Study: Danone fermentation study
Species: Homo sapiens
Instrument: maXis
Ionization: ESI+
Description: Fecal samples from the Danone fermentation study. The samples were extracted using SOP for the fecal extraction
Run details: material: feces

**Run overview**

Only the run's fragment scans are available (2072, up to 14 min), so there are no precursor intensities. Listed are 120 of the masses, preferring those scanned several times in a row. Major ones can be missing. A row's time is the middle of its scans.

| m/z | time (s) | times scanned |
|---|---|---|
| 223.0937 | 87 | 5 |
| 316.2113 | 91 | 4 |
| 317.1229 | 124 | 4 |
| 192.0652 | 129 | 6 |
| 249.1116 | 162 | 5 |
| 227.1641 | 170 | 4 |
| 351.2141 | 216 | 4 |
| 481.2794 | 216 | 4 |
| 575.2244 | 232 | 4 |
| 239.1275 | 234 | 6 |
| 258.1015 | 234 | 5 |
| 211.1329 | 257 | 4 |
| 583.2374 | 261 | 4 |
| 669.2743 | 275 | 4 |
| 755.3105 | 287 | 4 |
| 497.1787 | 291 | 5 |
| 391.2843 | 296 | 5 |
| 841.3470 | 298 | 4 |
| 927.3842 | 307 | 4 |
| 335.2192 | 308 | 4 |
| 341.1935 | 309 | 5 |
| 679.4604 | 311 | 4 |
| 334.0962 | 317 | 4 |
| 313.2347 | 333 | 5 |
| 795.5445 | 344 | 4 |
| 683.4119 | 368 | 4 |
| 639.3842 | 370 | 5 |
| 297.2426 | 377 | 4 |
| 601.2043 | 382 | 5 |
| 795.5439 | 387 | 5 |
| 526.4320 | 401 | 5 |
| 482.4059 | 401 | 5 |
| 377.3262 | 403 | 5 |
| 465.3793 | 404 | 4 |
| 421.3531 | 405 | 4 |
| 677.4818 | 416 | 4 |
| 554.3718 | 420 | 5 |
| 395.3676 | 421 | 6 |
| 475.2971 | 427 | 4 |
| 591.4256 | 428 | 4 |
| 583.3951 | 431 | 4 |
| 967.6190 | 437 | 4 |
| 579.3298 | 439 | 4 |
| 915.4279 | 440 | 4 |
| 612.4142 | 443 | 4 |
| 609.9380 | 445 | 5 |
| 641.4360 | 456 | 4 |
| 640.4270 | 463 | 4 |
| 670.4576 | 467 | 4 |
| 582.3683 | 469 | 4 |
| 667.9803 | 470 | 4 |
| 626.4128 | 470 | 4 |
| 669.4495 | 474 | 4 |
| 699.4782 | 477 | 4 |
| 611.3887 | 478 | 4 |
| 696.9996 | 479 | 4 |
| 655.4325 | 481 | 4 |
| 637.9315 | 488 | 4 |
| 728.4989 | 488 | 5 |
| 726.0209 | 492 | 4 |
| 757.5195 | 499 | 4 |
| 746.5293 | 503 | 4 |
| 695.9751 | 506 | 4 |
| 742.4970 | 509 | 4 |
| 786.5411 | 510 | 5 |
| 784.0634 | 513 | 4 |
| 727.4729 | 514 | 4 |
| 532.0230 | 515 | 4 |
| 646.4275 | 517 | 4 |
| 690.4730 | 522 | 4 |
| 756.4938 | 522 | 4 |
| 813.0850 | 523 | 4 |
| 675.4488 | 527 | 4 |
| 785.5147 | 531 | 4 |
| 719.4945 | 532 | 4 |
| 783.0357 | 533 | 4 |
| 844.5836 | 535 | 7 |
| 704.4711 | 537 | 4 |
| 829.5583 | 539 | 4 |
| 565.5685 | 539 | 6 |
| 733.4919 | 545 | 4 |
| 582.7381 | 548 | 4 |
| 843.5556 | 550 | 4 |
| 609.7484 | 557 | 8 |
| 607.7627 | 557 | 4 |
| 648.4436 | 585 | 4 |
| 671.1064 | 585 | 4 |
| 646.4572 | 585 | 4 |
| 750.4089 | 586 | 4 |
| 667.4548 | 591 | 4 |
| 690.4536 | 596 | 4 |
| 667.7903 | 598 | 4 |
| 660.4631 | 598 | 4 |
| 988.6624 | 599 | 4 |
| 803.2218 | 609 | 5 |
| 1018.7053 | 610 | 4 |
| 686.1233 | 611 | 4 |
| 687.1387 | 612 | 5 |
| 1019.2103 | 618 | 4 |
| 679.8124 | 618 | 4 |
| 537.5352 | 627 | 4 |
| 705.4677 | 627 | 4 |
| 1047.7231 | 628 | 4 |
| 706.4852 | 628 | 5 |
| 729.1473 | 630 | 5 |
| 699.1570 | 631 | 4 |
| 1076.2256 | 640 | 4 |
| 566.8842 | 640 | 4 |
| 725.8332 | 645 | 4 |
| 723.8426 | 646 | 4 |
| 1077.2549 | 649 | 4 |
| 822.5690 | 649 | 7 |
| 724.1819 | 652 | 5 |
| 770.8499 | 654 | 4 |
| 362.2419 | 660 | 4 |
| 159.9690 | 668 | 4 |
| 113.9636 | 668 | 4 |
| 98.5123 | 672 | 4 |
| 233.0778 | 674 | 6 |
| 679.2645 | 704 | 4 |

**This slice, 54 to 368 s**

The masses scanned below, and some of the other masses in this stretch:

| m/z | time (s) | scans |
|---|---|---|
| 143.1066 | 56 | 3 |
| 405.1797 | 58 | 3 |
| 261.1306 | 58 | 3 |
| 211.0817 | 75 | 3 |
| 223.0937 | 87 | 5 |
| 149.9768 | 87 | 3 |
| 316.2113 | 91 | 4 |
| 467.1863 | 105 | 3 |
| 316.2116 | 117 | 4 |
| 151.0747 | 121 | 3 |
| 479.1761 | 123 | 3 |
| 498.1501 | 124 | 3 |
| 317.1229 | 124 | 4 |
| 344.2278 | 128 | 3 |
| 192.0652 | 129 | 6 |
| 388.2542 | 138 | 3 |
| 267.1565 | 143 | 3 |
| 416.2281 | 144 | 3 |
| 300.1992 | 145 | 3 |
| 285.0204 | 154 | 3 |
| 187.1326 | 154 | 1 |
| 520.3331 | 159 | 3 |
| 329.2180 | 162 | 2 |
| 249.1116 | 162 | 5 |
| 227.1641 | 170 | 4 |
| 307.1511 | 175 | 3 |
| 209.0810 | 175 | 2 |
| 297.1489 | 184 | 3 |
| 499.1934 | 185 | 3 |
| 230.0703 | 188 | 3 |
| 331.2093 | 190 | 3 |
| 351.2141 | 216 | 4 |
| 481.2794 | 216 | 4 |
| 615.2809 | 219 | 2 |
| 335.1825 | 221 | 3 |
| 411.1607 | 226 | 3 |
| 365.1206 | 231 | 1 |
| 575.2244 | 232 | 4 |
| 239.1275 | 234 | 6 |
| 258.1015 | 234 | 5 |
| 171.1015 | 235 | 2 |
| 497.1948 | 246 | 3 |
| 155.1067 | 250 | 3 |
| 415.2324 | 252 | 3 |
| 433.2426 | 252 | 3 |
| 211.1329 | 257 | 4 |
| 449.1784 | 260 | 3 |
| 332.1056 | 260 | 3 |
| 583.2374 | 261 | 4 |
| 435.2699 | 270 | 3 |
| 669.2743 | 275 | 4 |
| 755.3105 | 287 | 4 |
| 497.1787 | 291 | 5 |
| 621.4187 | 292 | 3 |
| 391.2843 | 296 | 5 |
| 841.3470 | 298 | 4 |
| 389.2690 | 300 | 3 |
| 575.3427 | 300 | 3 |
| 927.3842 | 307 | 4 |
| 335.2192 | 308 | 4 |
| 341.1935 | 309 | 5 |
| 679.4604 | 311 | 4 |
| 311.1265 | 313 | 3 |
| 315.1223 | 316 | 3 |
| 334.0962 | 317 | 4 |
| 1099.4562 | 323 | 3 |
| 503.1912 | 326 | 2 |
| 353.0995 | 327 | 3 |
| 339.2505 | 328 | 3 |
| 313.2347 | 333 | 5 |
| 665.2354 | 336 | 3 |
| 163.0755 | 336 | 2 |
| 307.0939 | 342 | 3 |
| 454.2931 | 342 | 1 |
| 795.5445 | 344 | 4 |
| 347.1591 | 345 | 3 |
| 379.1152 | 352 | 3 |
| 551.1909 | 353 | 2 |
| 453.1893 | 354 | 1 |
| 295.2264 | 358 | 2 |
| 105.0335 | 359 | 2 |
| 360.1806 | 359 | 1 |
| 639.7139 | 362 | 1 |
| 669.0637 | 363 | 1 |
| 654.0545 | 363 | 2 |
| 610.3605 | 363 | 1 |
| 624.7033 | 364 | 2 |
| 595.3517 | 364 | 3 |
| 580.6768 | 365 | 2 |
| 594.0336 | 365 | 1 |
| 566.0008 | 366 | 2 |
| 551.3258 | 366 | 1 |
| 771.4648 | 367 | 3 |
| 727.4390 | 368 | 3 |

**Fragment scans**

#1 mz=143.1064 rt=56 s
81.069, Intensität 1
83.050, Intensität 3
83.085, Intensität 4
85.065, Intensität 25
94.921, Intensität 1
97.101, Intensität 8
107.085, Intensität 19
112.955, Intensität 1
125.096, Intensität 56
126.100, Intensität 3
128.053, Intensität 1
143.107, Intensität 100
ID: Composition C8H15O2+; not identified further.
Peak formulas, by exact mass:
- 143.107: C8H15O2+ (precursor)
- 125.096: C8H13O+ (H2O lost)
- 107.085: C8H11+ (2 H2O lost)
- 97.101: C7H13+ (CH2O2 lost)
- 85.065: C5H9O+ (C3H6O lost)
- 83.085: C6H11+ (C2H4O2 lost)

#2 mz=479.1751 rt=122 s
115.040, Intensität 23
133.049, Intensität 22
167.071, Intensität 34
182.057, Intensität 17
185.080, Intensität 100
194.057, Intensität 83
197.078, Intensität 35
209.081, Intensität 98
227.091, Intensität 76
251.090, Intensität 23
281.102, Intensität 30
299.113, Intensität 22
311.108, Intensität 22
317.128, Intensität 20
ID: Level 3: C20H30O13 | [M+H]+ | Kelampayoside A or isomer | COc1cc(OC2OC(COC3OCC(O)(CO)C3O)C(O)C(O)C2O)cc(OC)c1OC Alternative with the same formula: 2-[(3,4,5-trihydroxyoxan-2-yl)oxymethyl]-6-(3,4,5-trimethoxyphenoxy)oxane-3,4,5-triol (COc1cc(OC2OC(COC3OCC(O)C(O)C3O)C(O)C(O)C2O)cc(OC)c1OC). Class: Organic oxygen compounds > Organooxygen compounds.
Peak formulas, by exact mass:
- 299.113: C14H19O7+
- 281.102: C14H17O6+
- 251.090: C13H15O5+
- 227.091: C11H15O5+
- 209.081: C11H13O4+
- 194.057: C10H10O4+•
- 185.080: C9H13O4+
- 182.057: C9H10O4+•
- 167.071: C9H11O3+
- 133.049: C5H9O4+

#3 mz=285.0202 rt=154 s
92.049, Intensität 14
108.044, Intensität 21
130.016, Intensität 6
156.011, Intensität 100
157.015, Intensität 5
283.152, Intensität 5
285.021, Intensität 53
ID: Level 2: Sulfachloropyridazine | C10H9ClN4O2S | [M+H]+ | Nc1ccc(S(=O)(=O)Nc2ccc(Cl)nn2)cc1 The spectrum does not separate it from Sulfaclozine (Nc1ccc(S(=O)(=O)Nc2cncc(Cl)n2)cc1). Class: Benzene and substituted derivatives.
Peak formulas, by exact mass:
- 285.021: C10H10ClN4O2S+ (precursor)
- 156.011: C6H6NO2S+
- 130.016: C4H5ClN3+
- 108.044: C6H6NO+
- 92.049: C6H6N+

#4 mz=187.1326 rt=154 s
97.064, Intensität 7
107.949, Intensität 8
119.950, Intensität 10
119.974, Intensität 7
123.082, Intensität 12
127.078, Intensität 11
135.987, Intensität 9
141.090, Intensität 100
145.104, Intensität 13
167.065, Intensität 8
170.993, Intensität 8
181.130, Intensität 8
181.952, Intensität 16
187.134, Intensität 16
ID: Ion formula probably C10H19O3+. This ion alone may not settle the call.
Peak formulas, by exact mass:
- 187.134: C10H19O3+ (precursor)
- 141.090: C8H13O2+ (C2H6O lost)
- 97.064: C6H9O+ (C4H10O2 lost)

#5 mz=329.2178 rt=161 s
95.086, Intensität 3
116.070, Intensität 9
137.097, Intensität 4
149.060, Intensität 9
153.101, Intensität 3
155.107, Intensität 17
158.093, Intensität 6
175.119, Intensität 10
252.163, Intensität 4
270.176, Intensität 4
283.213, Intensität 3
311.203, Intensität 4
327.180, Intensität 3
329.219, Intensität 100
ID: Composition C15H29N4O4+; not identified further. Class: Carboxylic acids and derivatives.
Peak formulas, by exact mass:
- 329.219: C15H29N4O4+ (precursor)
- 283.213: C14H27N4O2+ (CH2O2 lost)
- 175.119: C6H15N4O2+
- 155.107: C9H15O2+
- 149.060: C9H9O2+
- 95.086: C7H11+

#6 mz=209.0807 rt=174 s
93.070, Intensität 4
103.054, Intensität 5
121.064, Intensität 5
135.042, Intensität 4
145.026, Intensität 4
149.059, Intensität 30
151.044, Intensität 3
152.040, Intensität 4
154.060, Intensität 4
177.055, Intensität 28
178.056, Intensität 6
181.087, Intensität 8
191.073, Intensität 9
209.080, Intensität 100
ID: Composition C11H13O4+; not identified further.
Peak formulas, by exact mass:
- 209.080: C11H13O4+ (precursor)
- 181.087: C10H13O3+ (CO lost)
- 177.055: C10H9O3+ (CH4O lost)
- 149.059: C9H9O2+ (C2H4O2 lost)
- 121.064: C8H9O+ (C3H4O3 lost)
- 103.054: C8H7+
- 93.070: C7H9+
Candidates for C11H12O4 [M+H]+, with the chance of each:
- Sinapaldehyde, COc1cc(C=CC=O)cc(OC)c1O, p=9%
- COC(=O)C1=CC2OC1(C)C1(CC1)C2=O, p=8%
- COC(=O)C1=COC2OCC3=CCC1C32, p=8%
- methyl (E)-3-(2,6-dihydroxy-4-methylphenyl)prop-2-enoate, COC(=O)C=Cc1c(O)cc(C)cc1O, p=6%
- something else, p=69%

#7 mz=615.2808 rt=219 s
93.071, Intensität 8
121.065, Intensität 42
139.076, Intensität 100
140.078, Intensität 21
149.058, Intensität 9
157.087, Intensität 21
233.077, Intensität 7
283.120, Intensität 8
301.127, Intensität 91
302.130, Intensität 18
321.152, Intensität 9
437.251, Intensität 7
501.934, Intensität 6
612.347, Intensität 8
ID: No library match. No confident formula. By mass alone: 139.076 C8H11O2+, 121.065 C8H9O+.

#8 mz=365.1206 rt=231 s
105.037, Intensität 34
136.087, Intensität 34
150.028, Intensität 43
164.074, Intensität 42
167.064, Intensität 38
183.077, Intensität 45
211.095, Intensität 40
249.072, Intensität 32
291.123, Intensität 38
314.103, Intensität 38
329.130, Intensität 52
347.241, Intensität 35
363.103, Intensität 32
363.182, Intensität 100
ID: Ion formula probably C16H22NaO8+.

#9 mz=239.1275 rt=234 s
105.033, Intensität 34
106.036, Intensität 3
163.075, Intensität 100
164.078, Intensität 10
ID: Ion C13H19O4+, likely [M+H]+ of C13H18O4; structure open. Class: Benzene and substituted derivatives.
Peak formulas, by exact mass:
- 163.075: C10H11O2+ (C3H8O2 lost)
- 105.033: C7H5O+

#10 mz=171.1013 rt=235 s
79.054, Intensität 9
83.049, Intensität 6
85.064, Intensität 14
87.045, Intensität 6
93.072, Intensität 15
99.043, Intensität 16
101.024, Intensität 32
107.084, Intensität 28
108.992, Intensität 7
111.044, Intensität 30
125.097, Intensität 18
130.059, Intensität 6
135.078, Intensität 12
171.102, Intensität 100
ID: Ion C9H15O3+, likely [M+H]+ of C9H14O3; structure open.
Peak formulas, by exact mass:
- 171.102: C9H15O3+ (precursor)
- 125.097: C8H13O+ (CH2O2 lost)
- 111.044: C6H7O2+ (C3H8O lost)
- 101.024: C4H5O3+ (C5H10 lost)
- 99.043: C5H7O2+ (C4H8O lost)
- 87.045: C4H7O2+ (C5H8O lost)
- 85.064: C5H9O+ (C4H6O2 lost)
- 83.049: C5H7O+ (C4H8O2 lost)
- 79.054: C6H7+ (C3H8O3 lost)

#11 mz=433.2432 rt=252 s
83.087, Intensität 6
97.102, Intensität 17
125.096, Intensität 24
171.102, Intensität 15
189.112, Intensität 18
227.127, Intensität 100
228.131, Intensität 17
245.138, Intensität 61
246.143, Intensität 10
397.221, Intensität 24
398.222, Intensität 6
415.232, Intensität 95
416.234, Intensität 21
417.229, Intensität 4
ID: Ion formula probably C21H37O9+.
Peak formulas, by exact mass:
- 415.232: C21H35O8+ (H2O lost)
- 397.221: C21H33O7+ (2 H2O lost)
- 245.138: C12H21O5+
- 227.127: C12H19O4+
- 189.112: C9H17O4+
- 171.102: C9H15O3+
- 125.096: C8H13O+
- 97.102: C7H13+

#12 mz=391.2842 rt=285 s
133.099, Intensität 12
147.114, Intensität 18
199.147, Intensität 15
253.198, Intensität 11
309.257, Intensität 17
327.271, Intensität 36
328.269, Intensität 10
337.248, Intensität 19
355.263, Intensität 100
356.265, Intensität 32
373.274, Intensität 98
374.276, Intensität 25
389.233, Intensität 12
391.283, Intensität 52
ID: Composition C24H39O4+; not identified further. Class: Steroids and steroid derivatives.
Peak formulas, by exact mass:
- 391.283: C24H39O4+ (precursor)
- 373.274: C24H37O3+ (H2O lost)
- 355.263: C24H35O2+ (2 H2O lost)
- 309.257: C23H33+
- 199.147: C15H19+
Candidates for C24H38O4 [M+H]+, with the chance of each:
- 3a,7k-chenodeoxy-cholic-acid, CC(CCC(=O)O)C1CCC2C3C(=O)CC4CC(O)CCC4(C)C3CCC12C, p=21%
- CC(CCC(=O)O)C1CCC2C3CC(=O)C4CC(O)CCC4(C)C3CCC12C, p=8%
- 3beta-Hydroxy-11-oxo-5beta-cholan-24-oic Acid, CC(CCC(=O)O)C1CCC2C3CCC4CC(O)CCC4(C)C3C(=O)CC12C, p=8%
- 12-Ketolithocholic acid, CC(CCC(=O)O)C1CCC2C3CCC4CC(O)CCC4(C)C3CC(=O)C12C, p=6%
- something else, p=57%

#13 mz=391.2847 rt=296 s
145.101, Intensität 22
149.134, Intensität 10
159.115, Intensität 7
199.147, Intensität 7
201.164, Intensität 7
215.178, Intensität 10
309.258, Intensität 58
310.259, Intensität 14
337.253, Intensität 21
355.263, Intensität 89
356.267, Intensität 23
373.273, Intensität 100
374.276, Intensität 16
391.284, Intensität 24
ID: Level 3: C24H38O4 | [M+H]+ | 12-Ketolithocholic acid or isomer | CC(CCC(=O)O)C1CCC2C3CCC4CC(O)CCC4(C)C3CC(=O)C12C.
Peak formulas, by exact mass:
- 391.284: C24H39O4+ (precursor)
- 373.273: C24H37O3+ (H2O lost)
- 355.263: C24H35O2+ (2 H2O lost)
- 337.253: C24H33O+ (3 H2O lost)
- 309.258: C23H33+
- 215.178: C16H23+
- 201.164: C15H21+
- 199.147: C15H19+
- 145.101: C11H13+

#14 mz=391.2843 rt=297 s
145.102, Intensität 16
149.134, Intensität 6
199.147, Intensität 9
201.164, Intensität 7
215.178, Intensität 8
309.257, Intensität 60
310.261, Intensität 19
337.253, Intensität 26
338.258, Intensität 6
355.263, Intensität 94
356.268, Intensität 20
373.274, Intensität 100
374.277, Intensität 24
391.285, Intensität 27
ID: [M+H]+ of C24H38O4. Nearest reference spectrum 12-Ketolithocholic acid, CC(CCC(=O)O)C1CCC2C3CCC4CC(O)CCC4(C)C3CC(=O)C12C; the fit is partial, so an isomer is as likely.
Peak formulas, by exact mass:
- 391.285: C24H39O4+ (precursor)
- 373.274: C24H37O3+ (H2O lost)
- 355.263: C24H35O2+ (2 H2O lost)
- 337.253: C24H33O+ (3 H2O lost)
- 309.257: C23H33+
- 215.178: C16H23+
- 201.164: C15H21+
- 199.147: C15H19+
- 145.102: C11H13+

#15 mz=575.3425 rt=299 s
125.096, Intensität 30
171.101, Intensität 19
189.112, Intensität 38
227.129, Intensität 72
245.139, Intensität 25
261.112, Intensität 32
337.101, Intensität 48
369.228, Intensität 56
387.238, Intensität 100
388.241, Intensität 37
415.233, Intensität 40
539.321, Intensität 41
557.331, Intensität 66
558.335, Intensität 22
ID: Ion C29H51O11+, likely [M+H]+ of C29H50O11; structure open. Class: Glycerolipids.
Peak formulas, by exact mass:
- 557.331: C29H49O10+ (H2O lost)
- 539.321: C29H47O9+ (2 H2O lost)
- 415.233: C21H35O8+
- 387.238: C20H35O7+
- 369.228: C20H33O6+
- 261.112: C15H17O4+
- 245.139: C12H21O5+
- 189.112: C9H17O4+
- 171.101: C9H15O3+
- 125.096: C8H13O+

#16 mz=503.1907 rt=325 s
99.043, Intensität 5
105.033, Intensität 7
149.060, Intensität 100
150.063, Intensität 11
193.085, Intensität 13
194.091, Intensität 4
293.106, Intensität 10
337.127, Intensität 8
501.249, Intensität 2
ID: Ion C26H31O10+, likely [M+H]+ of C26H30O10; structure open.
Peak formulas, by exact mass:
- 337.127: C17H21O7+
- 193.085: C11H13O3+
- 149.060: C9H9O2+
- 105.033: C7H5O+
Candidates for C26H30O10 [M+H]+, with the chance of each:
- O=C(CCC(=O)OCCOCCOC(=O)c1ccccc1)OCCOCCOC(=O)c1ccccc1 (in silico), p=22%
- something else, p=78%

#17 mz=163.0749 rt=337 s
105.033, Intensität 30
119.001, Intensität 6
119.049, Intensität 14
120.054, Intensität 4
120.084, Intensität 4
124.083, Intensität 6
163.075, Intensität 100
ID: Composition C10H11O2+; not identified further.
Peak formulas, by exact mass:
- 163.075: C10H11O2+ (precursor)
- 119.049: C8H7O+ (C2H4O lost)
- 105.033: C7H5O+ (C3H6O lost)
Candidates for C10H10O2 [M+H]+, with the chance of each:
- Benzoylacetone, CC(=O)CC(=O)c1ccccc1, p=14%
- something else, p=86%

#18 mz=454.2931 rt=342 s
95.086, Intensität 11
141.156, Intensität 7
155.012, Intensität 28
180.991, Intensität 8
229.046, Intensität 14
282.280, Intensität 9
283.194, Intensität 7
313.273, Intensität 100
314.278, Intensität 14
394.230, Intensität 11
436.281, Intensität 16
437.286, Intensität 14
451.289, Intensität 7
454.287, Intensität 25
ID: lysophosphatidylethanolamine; LPE 16:0; C21H44NO7P; [M+H]+.
Peak formulas, by exact mass:
- 454.287: C21H45NO7P+ (precursor)
- 436.281: C21H43NO6P+ (H2O lost)
- 313.273: C19H37O3+
- 282.280: C18H36NO+
- 229.046: C6H14O7P+
- 95.086: C7H11+

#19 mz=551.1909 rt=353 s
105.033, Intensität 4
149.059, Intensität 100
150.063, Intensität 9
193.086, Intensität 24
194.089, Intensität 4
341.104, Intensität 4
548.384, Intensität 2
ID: Ion C30H31O10+, likely [M+H]+ of C30H30O10; structure open. Class: Benzene and substituted derivatives.
Peak formulas, by exact mass:
- 193.086: C11H13O3+
- 149.059: C9H9O2+
- 105.033: C7H5O+
Candidates for C30H30O10 [M+H]+, with the chance of each:
- O=C(OCCOCCOC(=O)c1ccccc1C(=O)OCCOCCOC(=O)c1ccccc1)c1ccccc1 (in silico), p=22%
- something else, p=78%

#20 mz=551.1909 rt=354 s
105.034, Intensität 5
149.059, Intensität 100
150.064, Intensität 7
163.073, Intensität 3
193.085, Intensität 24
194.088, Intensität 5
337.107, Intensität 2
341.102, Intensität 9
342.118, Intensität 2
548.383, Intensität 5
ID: Ion C30H31O10+, likely [M+H]+ of C30H30O10; structure open.
Peak formulas, by exact mass:
- 341.102: C19H17O6+
- 193.085: C11H13O3+
- 149.059: C9H9O2+
- 105.034: C7H5O+
Candidates for C30H30O10 [M+H]+, with the chance of each:
- O=C(OCCOCCOC(=O)c1ccccc1C(=O)OCCOCCOC(=O)c1ccccc1)c1ccccc1 (in silico), p=22%
- something else, p=78%

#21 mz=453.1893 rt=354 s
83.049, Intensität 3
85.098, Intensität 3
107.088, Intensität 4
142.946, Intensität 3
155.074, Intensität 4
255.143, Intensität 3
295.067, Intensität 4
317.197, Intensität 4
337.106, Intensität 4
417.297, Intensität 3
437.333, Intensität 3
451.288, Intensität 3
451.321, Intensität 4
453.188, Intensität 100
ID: Ion formula probably C24H30NaO7+. This scan alone may not settle the call.

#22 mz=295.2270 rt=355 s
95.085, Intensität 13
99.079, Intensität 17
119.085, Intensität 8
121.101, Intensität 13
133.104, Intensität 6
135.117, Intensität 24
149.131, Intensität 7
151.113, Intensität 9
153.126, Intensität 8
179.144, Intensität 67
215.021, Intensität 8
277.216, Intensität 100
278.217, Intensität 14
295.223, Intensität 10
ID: [M+H]+ of C18H30O3. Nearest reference: FA 18:3;O; the fit is partial.
Peak formulas, by exact mass:
- 277.216: C18H29O2+ (H2O lost)
- 179.144: C12H19O+
- 135.117: C10H15+
- 121.101: C9H13+
- 119.085: C9H11+
- 99.079: C6H11O+
- 95.085: C7H11+

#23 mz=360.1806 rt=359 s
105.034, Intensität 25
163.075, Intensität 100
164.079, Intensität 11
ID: [M+NH4]+ of C20H22O5; best candidate, uncertain: Di(propylene glycol) dibenzoate, CC(COCC(C)OC(=O)c1ccccc1)OC(=O)c1ccccc1. Class: Benzene and substituted derivatives.
Peak formulas, by exact mass:
- 163.075: C10H11O2+
- 105.034: C7H5O+
Candidates for C20H22O5 [M+NH4]+, with the chance of each:
- Di(propylene glycol) dibenzoate, CC(COCC(C)OC(=O)c1ccccc1)OC(=O)c1ccccc1, p=51%
- 2-(2-benzoyloxypropoxy)propyl benzoate, CC(COC(=O)c1ccccc1)OCC(C)OC(=O)c1ccccc1, p=14%
- 2-(1-benzoyloxypropan-2-yloxy)propyl benzoate, CC(COC(=O)c1ccccc1)OC(C)COC(=O)c1ccccc1, p=6%
- 3-(3-benzoyloxypropoxy)propyl benzoate, O=C(OCCCOCCCOC(=O)c1ccccc1)c1ccccc1, p=4%
- something else, p=25%

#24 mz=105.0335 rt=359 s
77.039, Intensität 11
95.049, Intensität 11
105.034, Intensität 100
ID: Composition C7H5O+; not identified further. This scan alone may not settle the call.
Peak formulas, by exact mass:
- 105.034: C7H5O+ (precursor)
- 77.039: C6H5+ (CO lost)
Candidates for C7H4O [M+H]+, with the chance of each:
- bicyclo[3.1.0]hexa-1,3,5-triene-2-carbaldehyde, O=Cc1ccc2cc1-2, p=12%
- bicyclo[2.2.1]hepta-1(6),3,5-trien-2-one, O=C1C=C2C=C=C1C2, p=6%
- C=C1C=C=C=CC1=O, p=6%
- bicyclo[3.2.0]hepta-1,4,6-trien-3-one, O=c1cc2ccc-2c1, p=3%
- something else, p=73%

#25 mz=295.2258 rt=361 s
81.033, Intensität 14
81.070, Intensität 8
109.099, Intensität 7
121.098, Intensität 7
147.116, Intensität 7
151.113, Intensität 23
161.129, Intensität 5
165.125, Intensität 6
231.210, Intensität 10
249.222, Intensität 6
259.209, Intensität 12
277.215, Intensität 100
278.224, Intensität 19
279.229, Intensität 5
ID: Probably FA 18:3;O, C18H30O3, as [M+H]+.
Peak formulas, by exact mass:
- 278.224: C18H30O2+•
- 277.215: C18H29O2+ (H2O lost)
- 249.222: C17H29O+ (CH2O2 lost)
- 231.210: C17H27+ (CH2O2 + H2O lost)
- 147.116: C11H15+
- 81.070: C6H9+
- 81.033: C5H5O+

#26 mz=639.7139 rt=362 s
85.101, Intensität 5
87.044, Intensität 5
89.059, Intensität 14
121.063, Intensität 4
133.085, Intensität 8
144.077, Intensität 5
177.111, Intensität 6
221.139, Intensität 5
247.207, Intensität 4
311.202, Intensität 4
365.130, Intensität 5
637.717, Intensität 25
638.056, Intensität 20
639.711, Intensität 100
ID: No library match. No confident formula. By mass alone: 89.059 C4H9O2+, 87.044 C4H7O2+, 85.101 C6H13+.

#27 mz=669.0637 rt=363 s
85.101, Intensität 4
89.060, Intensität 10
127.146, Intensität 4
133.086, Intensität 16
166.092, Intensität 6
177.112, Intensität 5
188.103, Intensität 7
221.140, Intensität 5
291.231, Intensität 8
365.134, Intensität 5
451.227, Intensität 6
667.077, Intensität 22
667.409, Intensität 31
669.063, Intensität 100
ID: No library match. No confident formula. By mass alone: 133.086 C6H13O3+, 89.060 C4H9O2+, 85.101 C6H13+.

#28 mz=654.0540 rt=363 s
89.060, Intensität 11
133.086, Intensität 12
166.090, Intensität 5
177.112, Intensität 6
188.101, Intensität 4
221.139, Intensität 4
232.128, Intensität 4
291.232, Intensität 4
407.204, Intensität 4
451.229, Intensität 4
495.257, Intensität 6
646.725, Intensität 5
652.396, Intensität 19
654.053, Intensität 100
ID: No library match. No confident formula. By mass alone: 133.086 C6H13O3+, 89.060 C4H9O2+.

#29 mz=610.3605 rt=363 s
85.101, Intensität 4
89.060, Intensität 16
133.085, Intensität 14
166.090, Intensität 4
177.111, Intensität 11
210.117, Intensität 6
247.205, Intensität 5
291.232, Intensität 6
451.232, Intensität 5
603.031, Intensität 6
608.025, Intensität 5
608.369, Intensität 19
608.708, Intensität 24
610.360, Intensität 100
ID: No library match. No confident formula. By mass alone: 89.060 C4H9O2+, 85.101 C6H13+.

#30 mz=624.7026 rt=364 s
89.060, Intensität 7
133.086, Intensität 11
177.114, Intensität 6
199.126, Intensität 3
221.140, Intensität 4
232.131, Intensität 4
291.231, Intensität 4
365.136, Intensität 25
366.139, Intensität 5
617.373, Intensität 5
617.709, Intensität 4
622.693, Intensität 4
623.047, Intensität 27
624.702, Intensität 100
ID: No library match. No confident formula. By mass alone: 133.086 C6H13O3+, 89.060 C4H9O2+.

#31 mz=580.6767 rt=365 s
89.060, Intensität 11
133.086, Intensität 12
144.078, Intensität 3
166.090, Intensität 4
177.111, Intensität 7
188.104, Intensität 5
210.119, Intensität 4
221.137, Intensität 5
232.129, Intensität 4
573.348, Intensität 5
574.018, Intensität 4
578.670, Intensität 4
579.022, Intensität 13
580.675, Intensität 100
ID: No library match. No confident formula. By mass alone: 133.086 C6H13O3+, 89.060 C4H9O2+.

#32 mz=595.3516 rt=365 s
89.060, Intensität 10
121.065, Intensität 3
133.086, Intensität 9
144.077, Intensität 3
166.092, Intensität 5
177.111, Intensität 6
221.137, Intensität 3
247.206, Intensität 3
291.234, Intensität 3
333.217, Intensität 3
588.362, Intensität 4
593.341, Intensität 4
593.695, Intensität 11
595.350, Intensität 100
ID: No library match. No confident formula. By mass alone: 133.086 C6H13O3+, 89.060 C4H9O2+.

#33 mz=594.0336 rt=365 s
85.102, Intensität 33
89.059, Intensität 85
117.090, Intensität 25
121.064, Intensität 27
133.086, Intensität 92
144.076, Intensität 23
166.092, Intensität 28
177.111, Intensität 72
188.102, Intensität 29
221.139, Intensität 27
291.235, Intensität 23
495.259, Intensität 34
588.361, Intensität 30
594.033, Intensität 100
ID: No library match. No confident formula. By mass alone: 89.059 C4H9O2+, 85.102 C6H13+.

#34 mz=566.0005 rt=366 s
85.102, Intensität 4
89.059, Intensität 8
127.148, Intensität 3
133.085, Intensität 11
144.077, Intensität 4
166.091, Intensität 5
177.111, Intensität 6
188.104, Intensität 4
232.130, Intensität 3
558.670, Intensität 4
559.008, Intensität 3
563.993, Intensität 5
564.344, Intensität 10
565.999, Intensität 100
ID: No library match. No confident formula. By mass alone: 127.148 C9H19+, 89.059 C4H9O2+, 85.102 C6H13+.

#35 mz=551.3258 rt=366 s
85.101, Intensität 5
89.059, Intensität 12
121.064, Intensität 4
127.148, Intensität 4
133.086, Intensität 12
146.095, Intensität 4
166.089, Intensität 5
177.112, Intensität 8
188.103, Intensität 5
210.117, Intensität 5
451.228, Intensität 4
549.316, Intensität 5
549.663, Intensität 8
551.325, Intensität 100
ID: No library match. No confident formula. By mass alone: 146.095 C10H12N+, 127.148 C9H19+, 89.059 C4H9O2+, 85.101 C6H13+.

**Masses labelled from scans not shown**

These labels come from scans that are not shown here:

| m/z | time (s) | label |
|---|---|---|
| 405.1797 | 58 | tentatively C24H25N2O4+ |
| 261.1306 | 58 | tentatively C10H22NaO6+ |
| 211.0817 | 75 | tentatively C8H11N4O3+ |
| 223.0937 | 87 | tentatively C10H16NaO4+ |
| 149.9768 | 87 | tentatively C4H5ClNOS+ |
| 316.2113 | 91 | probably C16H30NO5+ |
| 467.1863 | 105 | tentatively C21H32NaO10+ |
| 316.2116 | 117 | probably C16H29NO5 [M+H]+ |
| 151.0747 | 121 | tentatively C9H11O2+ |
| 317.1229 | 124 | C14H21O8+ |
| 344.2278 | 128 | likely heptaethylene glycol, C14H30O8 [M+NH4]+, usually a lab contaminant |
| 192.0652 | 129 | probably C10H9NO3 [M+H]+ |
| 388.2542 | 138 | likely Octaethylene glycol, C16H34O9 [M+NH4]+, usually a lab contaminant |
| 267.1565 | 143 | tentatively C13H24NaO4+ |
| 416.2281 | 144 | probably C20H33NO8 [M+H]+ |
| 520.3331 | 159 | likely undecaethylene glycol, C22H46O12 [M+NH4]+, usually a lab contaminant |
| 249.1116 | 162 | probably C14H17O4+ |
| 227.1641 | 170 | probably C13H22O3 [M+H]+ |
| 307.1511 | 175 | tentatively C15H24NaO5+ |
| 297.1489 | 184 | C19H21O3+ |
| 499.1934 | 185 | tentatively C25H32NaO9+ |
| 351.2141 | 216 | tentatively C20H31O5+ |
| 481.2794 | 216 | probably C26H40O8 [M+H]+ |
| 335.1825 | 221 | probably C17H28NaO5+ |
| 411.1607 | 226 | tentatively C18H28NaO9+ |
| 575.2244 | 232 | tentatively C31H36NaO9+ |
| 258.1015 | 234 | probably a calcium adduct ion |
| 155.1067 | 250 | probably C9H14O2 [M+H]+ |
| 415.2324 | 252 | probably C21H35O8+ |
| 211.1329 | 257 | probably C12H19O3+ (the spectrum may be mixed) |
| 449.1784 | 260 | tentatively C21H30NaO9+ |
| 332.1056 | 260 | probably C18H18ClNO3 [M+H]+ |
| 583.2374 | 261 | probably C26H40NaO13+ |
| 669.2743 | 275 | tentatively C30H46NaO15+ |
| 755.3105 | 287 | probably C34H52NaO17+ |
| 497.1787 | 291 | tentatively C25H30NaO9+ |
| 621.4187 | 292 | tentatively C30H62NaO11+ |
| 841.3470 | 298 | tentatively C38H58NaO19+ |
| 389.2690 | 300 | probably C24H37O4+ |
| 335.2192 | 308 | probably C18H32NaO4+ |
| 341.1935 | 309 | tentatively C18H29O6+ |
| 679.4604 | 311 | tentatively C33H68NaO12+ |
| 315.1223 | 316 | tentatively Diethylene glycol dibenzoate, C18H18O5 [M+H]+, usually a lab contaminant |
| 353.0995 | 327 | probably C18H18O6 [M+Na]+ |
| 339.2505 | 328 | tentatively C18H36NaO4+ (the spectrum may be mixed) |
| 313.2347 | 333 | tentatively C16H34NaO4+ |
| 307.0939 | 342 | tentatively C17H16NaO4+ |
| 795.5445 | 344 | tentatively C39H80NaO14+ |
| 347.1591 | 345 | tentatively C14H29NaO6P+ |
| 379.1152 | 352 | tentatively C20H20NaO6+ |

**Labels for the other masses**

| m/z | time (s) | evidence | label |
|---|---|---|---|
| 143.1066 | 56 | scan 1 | C8H15O2+ |
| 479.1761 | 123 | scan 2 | tentatively Kelampayoside A or an isomer, C20H30O13 [M+H]+ |
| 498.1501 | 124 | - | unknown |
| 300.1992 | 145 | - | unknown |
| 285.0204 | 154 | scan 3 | putatively Sulfachloropyridazine or an isomer, C10H9ClN4O2S [M+H]+, often an added standard |
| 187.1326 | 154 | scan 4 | tentatively C10H19O3+ |
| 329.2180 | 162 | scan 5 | C15H29N4O4+ |
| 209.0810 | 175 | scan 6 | C11H13O4+ |
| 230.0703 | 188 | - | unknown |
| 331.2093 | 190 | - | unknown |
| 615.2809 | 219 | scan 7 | unknown |
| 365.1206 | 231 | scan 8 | tentatively C16H22NaO8+ |
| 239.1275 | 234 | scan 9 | probably C13H18O4 [M+H]+ |
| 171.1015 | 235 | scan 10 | probably C9H14O3 [M+H]+ |
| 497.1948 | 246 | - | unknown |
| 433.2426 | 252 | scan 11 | tentatively C21H37O9+ |
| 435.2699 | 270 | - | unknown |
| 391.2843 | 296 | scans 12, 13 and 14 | tentatively 12-Ketolithocholic acid or an isomer, C24H38O4 [M+H]+ |
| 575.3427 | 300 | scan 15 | probably C29H50O11 [M+H]+ |
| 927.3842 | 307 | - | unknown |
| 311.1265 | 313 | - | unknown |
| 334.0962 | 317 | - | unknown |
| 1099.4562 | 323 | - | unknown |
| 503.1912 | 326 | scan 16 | probably C26H30O10 [M+H]+ |
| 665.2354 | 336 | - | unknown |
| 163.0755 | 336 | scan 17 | C10H11O2+ |
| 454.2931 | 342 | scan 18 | LPE 16:0, C21H44NO7P [M+H]+ |
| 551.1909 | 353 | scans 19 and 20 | probably C30H30O10 [M+H]+ |
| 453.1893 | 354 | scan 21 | tentatively C24H30NaO7+ |
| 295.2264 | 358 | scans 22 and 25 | likely FA 18:3;O, C18H30O3 [M+H]+ |
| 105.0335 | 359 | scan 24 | probably C7H5O+ |
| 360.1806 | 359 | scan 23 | tentatively Di(propylene glycol) dibenzoate, C20H22O5 [M+NH4]+, usually a lab contaminant |
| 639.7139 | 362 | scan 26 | unknown |
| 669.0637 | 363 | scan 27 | unknown |
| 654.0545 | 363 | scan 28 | unknown |
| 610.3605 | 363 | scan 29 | unknown |
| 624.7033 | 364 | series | likely an ethoxylated polymer, in a series 44.026 Da apart in neutral mass |
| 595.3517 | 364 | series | likely an ethoxylated polymer, in a series 44.026 Da apart in neutral mass |
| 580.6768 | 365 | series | likely an ethoxylated polymer, in a series 44.026 Da apart in neutral mass |
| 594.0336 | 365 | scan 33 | unknown |
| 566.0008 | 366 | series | likely an ethoxylated polymer, in a series 44.026 Da apart in neutral mass |
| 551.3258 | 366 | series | likely an ethoxylated polymer, in a series 44.026 Da apart in neutral mass |
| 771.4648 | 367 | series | likely an ethoxylated polymer, in a series 44.026 Da apart in neutral mass |
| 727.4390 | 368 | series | likely an ethoxylated polymer, in a series 44.026 Da apart in neutral mass |